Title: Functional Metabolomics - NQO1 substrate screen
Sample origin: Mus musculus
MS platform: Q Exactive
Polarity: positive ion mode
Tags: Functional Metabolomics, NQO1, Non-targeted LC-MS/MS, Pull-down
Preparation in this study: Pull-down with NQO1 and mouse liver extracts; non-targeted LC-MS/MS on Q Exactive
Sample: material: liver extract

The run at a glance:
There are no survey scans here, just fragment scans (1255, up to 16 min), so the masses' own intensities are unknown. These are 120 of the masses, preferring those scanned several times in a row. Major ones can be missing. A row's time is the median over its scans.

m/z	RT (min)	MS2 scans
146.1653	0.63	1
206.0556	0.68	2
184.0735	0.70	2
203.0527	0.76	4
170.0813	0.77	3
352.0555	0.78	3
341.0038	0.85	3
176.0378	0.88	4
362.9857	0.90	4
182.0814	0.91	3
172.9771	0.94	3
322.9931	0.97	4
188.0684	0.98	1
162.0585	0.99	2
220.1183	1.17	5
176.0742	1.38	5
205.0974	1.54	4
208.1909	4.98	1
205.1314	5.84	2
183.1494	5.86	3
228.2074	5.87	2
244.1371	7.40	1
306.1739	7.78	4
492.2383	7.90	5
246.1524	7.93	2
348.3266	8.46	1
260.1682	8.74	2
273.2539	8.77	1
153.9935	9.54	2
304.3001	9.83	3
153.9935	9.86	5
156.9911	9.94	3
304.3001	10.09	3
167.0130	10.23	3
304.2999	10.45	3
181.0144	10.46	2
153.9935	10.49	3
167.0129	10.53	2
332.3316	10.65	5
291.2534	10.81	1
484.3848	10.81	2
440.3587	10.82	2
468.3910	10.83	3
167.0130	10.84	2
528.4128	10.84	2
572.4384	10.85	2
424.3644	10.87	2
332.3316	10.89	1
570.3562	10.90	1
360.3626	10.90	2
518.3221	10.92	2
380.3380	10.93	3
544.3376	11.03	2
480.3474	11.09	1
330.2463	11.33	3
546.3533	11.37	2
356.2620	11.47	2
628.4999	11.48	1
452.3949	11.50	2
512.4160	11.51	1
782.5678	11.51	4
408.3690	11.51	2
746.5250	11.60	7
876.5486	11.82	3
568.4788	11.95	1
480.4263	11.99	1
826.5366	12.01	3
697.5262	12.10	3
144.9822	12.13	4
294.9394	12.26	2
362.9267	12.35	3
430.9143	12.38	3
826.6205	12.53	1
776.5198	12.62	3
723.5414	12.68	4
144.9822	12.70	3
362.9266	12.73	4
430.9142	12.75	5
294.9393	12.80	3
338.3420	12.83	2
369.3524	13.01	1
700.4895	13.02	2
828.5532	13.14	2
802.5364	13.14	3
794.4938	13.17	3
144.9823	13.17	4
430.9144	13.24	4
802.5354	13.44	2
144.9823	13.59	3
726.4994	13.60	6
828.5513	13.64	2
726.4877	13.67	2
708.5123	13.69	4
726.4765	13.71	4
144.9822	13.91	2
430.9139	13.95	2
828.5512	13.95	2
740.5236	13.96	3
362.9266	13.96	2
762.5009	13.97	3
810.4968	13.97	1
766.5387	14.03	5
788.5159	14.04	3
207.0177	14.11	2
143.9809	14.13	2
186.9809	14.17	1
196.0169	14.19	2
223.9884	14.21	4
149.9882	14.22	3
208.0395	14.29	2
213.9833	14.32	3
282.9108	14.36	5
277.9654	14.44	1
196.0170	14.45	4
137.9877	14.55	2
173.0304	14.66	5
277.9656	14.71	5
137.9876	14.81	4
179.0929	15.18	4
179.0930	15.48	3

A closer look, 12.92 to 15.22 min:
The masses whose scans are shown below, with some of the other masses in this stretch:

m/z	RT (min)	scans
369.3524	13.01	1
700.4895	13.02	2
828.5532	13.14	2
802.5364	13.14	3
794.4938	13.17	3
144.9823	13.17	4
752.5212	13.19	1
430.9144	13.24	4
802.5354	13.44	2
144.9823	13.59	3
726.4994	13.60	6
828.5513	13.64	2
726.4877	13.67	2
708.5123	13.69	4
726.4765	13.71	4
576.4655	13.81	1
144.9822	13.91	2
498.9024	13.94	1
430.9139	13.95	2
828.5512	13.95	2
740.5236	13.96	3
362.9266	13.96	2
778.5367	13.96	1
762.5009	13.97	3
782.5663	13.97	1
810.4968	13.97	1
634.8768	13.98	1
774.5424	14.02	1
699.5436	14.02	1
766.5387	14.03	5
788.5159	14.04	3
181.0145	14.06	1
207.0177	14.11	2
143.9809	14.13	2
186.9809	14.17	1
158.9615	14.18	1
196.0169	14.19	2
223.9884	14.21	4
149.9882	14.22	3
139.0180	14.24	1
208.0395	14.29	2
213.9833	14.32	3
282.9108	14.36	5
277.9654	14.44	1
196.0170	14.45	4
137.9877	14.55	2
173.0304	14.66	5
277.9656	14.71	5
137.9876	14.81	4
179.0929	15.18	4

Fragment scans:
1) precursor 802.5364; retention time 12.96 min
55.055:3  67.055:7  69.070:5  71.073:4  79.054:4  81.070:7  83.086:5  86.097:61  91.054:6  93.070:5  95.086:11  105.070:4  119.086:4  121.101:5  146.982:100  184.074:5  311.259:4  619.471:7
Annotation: Likely formula C44H78NO8P ([M+Na]+, ion C44H78NNaO8P+). This scan alone may not settle the call. (p = 0.83).
Peaks: 67.055 C5H7+ | 69.070 C5H9+ | 81.070 C6H9+ | 83.086 C6H11+ | 86.097 C5H12N+ | 91.054 C7H7+ | 93.070 C7H9+ | 95.086 C7H11+ | 105.070 C8H9+ | 119.086 C9H11+ | 121.101 C9H13+ | 146.982 C2H5NaO4P+ | 311.259 C19H35O3+

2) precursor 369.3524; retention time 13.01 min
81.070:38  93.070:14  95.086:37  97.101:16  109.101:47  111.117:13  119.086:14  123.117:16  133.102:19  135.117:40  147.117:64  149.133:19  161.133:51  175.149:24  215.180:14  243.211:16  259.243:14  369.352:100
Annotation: Composition C27H45+; not identified further. (p = 1.00).
Peaks: 81.070 C6H9+ | 93.070 C7H9+ | 95.086 C7H11+ | 97.101 C7H13+ | 109.101 C8H13+ | 111.117 C8H15+ | 119.086 C9H11+ | 123.117 C9H15+ | 133.102 C10H13+ | 135.117 C10H15+ | 147.117 C11H15+ | 149.133 C11H17+ | 161.133 C12H17+ | 175.149 C13H19+ (loss of C14H26) | 215.180 C16H23+ (loss of C11H22) | 243.211 C18H27+ (loss of C9H18) | 259.243 C19H31+ (loss of C8H14) | 369.352 C27H45+ precursor

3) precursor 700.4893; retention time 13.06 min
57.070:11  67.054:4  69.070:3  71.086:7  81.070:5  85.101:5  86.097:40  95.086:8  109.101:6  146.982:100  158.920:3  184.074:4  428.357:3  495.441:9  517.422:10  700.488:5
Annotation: [M+Na]+ of PC 28:0, C36H72NO8P. (p = 0.93).
Peaks: 57.070 C4H9+ | 71.086 C5H11+ | 81.070 C6H9+ | 85.101 C6H13+ | 86.097 C5H12N+ | 95.086 C7H11+ | 109.101 C8H13+ | 146.982 C2H5NaO4P+ | 495.441 C31H59O4+ | 517.422 C31H58NaO4+ (loss of C5H14NO4P) | 700.488 C36H72NNaO8P+ precursor

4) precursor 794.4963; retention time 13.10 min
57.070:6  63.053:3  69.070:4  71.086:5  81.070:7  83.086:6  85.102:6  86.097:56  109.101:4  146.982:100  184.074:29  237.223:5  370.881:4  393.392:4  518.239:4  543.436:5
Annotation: No formula scored well. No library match.

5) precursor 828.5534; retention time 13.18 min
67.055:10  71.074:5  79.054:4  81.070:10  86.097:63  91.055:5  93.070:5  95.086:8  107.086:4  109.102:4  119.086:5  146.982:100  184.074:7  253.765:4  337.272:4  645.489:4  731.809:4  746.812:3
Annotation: A weak lead: PC 38:6, C46H80NO8P, [M+Na]+. (p = 0.57).
Peaks: 67.055 C5H7+ | 79.054 C6H7+ | 81.070 C6H9+ | 86.097 C5H12N+ | 91.055 C7H7+ | 93.070 C7H9+ | 95.086 C7H11+ | 107.086 C8H11+ | 109.102 C8H13+ | 119.086 C9H11+ | 146.982 C2H5NaO4P+ | 337.272 C19H38NaO3+ | 645.489 C43H65O4+

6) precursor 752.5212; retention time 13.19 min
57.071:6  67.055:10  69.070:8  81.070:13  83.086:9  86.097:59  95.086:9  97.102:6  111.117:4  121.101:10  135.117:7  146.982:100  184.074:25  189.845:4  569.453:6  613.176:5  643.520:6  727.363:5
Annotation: Likely formula C40H76NO8P ([M+Na]+, ion C40H76NNaO8P+). (p = 0.86). Likely class: Glycerophospholipids.
Peaks: 57.071 C4H9+ | 67.055 C5H7+ | 69.070 C5H9+ | 81.070 C6H9+ | 83.086 C6H11+ | 86.097 C5H12N+ | 95.086 C7H11+ | 97.102 C7H13+ | 111.117 C8H15+ | 121.101 C9H13+ | 135.117 C10H15+ | 146.982 C2H5NaO4P+ | 643.520 C39H73NaO3P+ (loss of CH3NO5)

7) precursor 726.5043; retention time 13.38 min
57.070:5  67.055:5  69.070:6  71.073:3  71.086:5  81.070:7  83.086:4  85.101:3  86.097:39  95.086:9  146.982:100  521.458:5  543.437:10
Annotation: [M+Na]+ of PC 30:1, C38H74NO8P. (p = 0.91).
Peaks: 57.070 C4H9+ | 67.055 C5H7+ | 69.070 C5H9+ | 71.086 C5H11+ | 81.070 C6H9+ | 86.097 C5H12N+ | 95.086 C7H11+ | 146.982 C2H5NaO4P+ | 521.458 C33H61O4+

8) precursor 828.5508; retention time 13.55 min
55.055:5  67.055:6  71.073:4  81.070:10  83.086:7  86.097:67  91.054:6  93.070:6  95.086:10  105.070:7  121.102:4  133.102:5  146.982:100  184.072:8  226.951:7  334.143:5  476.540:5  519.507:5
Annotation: A weak lead: PC 38:6, C46H80NO8P, [M+Na]+. (p = 0.57).
Peaks: 55.055 C4H7+ | 67.055 C5H7+ | 81.070 C6H9+ | 83.086 C6H11+ | 86.097 C5H12N+ | 91.054 C7H7+ | 93.070 C7H9+ | 95.086 C7H11+ | 105.070 C8H9+ | 121.102 C9H13+ | 133.102 C10H13+ | 146.982 C2H5NaO4P+ | 334.143 C21H20NO3+

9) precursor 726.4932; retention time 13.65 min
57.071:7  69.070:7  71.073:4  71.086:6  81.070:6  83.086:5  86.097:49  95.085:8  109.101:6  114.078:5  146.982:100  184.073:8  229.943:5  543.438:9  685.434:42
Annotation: No formula scored well. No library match.

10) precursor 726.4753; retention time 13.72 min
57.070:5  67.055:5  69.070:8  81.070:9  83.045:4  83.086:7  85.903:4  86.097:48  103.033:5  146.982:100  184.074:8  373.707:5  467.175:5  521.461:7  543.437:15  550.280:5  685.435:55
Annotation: No formula scored well. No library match.

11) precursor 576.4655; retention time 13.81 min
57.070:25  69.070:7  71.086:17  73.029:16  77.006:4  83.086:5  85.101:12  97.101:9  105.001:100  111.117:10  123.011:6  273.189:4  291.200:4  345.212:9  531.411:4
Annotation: Likely formula C32H62O5S ([M+NH4]+, ion C32H66NO5S+). (p = 0.91). Likely class: Carboxylic acids and derivatives.
Peaks: 57.070 C4H9+ | 69.070 C5H9+ | 71.086 C5H11+ | 73.029 C3H5O2+ | 77.006 C2H5OS+ | 83.086 C6H11+ | 85.101 C6H13+ | 97.101 C7H13+ | 105.001 C3H5O2S+ | 111.117 C8H15+ | 123.011 C3H7O3S+
Structure candidates for C32H62O5S [M+NH4]+, most likely first: 20% CCCCCCCCCCCCCCOC(=O)CCS(=O)CCC(=O)OCCCCCCCCCCCC (in silico) | 80% none of these

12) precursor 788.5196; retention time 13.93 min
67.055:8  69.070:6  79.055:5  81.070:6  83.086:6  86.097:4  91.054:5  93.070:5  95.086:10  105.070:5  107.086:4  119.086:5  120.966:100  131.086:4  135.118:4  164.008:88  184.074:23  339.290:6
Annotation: Composition C43H76NNaO8P+; not identified further. (p = 0.93).
Peaks: 67.055 C5H7+ | 69.070 C5H9+ | 79.055 C6H7+ | 81.070 C6H9+ | 83.086 C6H11+ | 86.097 C5H12N+ | 91.054 C7H7+ | 93.070 C7H9+ | 95.086 C7H11+ | 105.070 C8H9+ | 107.086 C8H11+ | 119.086 C9H11+ | 131.086 C10H11+ | 164.008 C2H8NNaO4P+ | 339.290 C21H39O3+

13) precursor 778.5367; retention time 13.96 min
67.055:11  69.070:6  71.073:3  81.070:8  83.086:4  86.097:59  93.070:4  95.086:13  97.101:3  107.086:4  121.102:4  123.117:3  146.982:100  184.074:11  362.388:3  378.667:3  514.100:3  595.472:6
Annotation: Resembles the [M+Na]+ spectrum of PC 34:1 (m/z 782.5670); the precursor differs by -H4. That gives C42H78NO8P ([M+Na]+). Treat the relationship as a lead only.
Peaks: 67.055 C5H7+ | 81.070 C6H9+ | 83.086 C6H11+ | 86.097 C5H12N+ | 93.070 C7H9+ | 95.086 C7H11+ | 97.101 C7H13+ | 107.086 C8H11+ | 121.102 C9H13+ | 123.117 C9H15+ | 146.982 C2H5NaO4P+

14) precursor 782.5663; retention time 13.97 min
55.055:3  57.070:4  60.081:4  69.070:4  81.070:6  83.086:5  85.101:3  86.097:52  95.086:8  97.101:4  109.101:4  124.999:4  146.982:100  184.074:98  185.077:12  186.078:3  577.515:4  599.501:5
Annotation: Composition C42H82NNaO8P+; not identified further. (p = 0.95).
Peaks: 57.070 C4H9+ | 60.081 C3H10N+ | 81.070 C6H9+ | 83.086 C6H11+ | 86.097 C5H12N+ | 95.086 C7H11+ | 97.101 C7H13+ | 109.101 C8H13+ | 146.982 C2H5NaO4P+ | 599.501 C37H68NaO4+ (loss of C5H14NO4P)

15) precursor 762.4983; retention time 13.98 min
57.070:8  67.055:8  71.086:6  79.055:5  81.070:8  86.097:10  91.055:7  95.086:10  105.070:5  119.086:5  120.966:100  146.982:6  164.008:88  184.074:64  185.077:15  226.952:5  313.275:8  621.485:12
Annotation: No formula scored well. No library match.

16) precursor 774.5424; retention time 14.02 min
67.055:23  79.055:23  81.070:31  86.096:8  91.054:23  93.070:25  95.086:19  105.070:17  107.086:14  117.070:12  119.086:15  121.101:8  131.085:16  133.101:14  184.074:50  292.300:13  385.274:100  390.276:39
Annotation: Composition C45H77NO7P+; not identified further. (p = 1.00).
Peaks: 67.055 C5H7+ | 79.055 C6H7+ | 81.070 C6H9+ | 86.096 C5H12N+ | 91.054 C7H7+ | 93.070 C7H9+ | 95.086 C7H11+ | 105.070 C8H9+ | 107.086 C8H11+ | 117.070 C9H9+ | 119.086 C9H11+ | 121.101 C9H13+ | 131.085 C10H11+ | 133.101 C10H13+ | 184.074 C5H15NO4P+ | 292.300 C20H38N+ | 385.274 C25H37O3+ | 390.276 C20H41NO4P+

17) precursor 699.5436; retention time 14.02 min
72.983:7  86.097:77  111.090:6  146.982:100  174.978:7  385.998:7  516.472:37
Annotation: [M+Na]+ of SM 32:0;O2, C37H77N2O6P. (p = 0.91).
Peaks: 86.097 C5H12N+ | 111.090 C4H12N2Na+ | 146.982 C2H5NaO4P+

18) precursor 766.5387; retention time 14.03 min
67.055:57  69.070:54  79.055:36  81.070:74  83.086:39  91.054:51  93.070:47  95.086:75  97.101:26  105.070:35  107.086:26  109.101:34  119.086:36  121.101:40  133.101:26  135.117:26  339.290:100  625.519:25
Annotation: Composition C43H77NO8P+; not identified further. (p = 0.99). Likely class: Glycerophospholipids.
Peaks: 67.055 C5H7+ | 69.070 C5H9+ | 79.055 C6H7+ | 81.070 C6H9+ | 83.086 C6H11+ | 91.054 C7H7+ | 93.070 C7H9+ | 95.086 C7H11+ | 97.101 C7H13+ | 105.070 C8H9+ | 107.086 C8H11+ | 109.101 C8H13+ | 119.086 C9H11+ | 121.101 C9H13+ | 133.101 C10H13+ | 135.117 C10H15+ | 339.290 C21H39O3+ | 625.519 C41H69O4+ (loss of C2H8NO4P)

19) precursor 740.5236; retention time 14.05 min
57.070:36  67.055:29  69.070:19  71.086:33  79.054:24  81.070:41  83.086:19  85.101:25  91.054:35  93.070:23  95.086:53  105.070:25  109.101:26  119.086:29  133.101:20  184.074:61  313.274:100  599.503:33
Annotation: Composition C41H75NO8P+; not identified further. (p = 1.00).
Peaks: 57.070 C4H9+ | 67.055 C5H7+ | 69.070 C5H9+ | 71.086 C5H11+ | 79.054 C6H7+ | 81.070 C6H9+ | 83.086 C6H11+ | 85.101 C6H13+ | 91.054 C7H7+ | 93.070 C7H9+ | 95.086 C7H11+ | 105.070 C8H9+ | 109.101 C8H13+ | 119.086 C9H11+ | 133.101 C10H13+ | 184.074 C5H15NO4P+ | 313.274 C19H37O3+ | 599.503 C39H67O4+ (loss of C2H8NO4P)

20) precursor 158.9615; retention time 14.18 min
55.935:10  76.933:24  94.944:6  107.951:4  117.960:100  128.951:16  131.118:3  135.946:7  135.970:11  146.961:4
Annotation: Likely salt cluster ion. (p = 0.80)

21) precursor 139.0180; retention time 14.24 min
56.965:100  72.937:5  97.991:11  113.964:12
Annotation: Likely inorganic or metal-containing ion. (p = 0.80)

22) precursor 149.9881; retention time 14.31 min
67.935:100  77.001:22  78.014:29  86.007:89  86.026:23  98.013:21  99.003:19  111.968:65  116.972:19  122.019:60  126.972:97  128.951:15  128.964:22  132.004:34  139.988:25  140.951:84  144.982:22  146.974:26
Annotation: Likely inorganic or metal-containing ion. (p = 0.80)

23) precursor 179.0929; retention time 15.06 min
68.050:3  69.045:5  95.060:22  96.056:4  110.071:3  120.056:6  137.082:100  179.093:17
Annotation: Composition C8H11N4O+; not identified further. (p = 1.00).
Peaks: 69.045 C3H5N2+ (loss of C5H6N2O) | 95.060 C5H7N2+ (loss of C3H4N2O) | 96.056 C4H6N3+ (loss of C4H5NO) | 120.056 C6H6N3+ (loss of C2H5NO) | 137.082 C6H9N4+ (loss of C2H2O) | 179.093 C8H11N4O+ precursor

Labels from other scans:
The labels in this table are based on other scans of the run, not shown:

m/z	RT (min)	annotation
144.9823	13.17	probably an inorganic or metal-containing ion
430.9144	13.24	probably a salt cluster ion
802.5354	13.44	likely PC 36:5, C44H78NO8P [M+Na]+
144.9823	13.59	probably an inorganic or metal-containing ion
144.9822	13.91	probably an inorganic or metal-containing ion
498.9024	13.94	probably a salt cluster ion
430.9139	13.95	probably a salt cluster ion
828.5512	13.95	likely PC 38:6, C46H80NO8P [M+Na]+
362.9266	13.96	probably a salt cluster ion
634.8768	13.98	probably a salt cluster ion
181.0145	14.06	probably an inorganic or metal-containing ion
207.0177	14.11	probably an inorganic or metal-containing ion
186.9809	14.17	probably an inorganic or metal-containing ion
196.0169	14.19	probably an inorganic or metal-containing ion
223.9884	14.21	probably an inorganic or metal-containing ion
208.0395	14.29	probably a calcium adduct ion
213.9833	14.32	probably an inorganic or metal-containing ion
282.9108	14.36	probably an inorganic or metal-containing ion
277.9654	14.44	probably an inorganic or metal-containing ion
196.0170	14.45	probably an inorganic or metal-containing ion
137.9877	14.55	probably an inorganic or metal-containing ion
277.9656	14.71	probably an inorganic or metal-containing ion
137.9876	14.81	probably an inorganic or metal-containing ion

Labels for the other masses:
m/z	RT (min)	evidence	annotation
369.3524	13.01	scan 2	C27H45+
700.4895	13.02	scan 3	PC 28:0, C36H72NO8P [M+Na]+
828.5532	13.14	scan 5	tentatively PC 38:6, C46H80NO8P [M+Na]+
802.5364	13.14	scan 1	probably C44H78NO8P [M+Na]+
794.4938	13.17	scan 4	unlabelled
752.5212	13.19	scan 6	probably C40H76NO8P [M+Na]+
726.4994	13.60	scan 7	PC 30:1, C38H74NO8P [M+Na]+
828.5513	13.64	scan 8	tentatively PC 38:6, C46H80NO8P [M+Na]+
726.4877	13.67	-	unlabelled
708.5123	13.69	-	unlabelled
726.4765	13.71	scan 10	unlabelled
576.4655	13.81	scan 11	probably C32H62O5S [M+NH4]+
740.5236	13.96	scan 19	C41H75NO8P+
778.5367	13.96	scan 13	probably C42H78NO8P [M+Na]+
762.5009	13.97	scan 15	unlabelled
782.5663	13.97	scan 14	C42H82NNaO8P+
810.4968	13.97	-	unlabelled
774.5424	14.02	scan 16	C45H77NO7P+
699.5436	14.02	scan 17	SM 32:0;O2, C37H77N2O6P [M+Na]+
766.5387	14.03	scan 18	C43H77NO8P+
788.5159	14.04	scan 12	C43H76NNaO8P+
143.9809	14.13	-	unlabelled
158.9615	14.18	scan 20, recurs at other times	probably a salt cluster ion (perhaps background, or a peak's tail)
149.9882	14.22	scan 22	probably an inorganic or metal-containing ion
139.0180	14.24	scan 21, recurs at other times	probably an inorganic or metal-containing ion (perhaps background, or a peak's tail)
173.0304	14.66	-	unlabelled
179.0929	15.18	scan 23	C8H11N4O+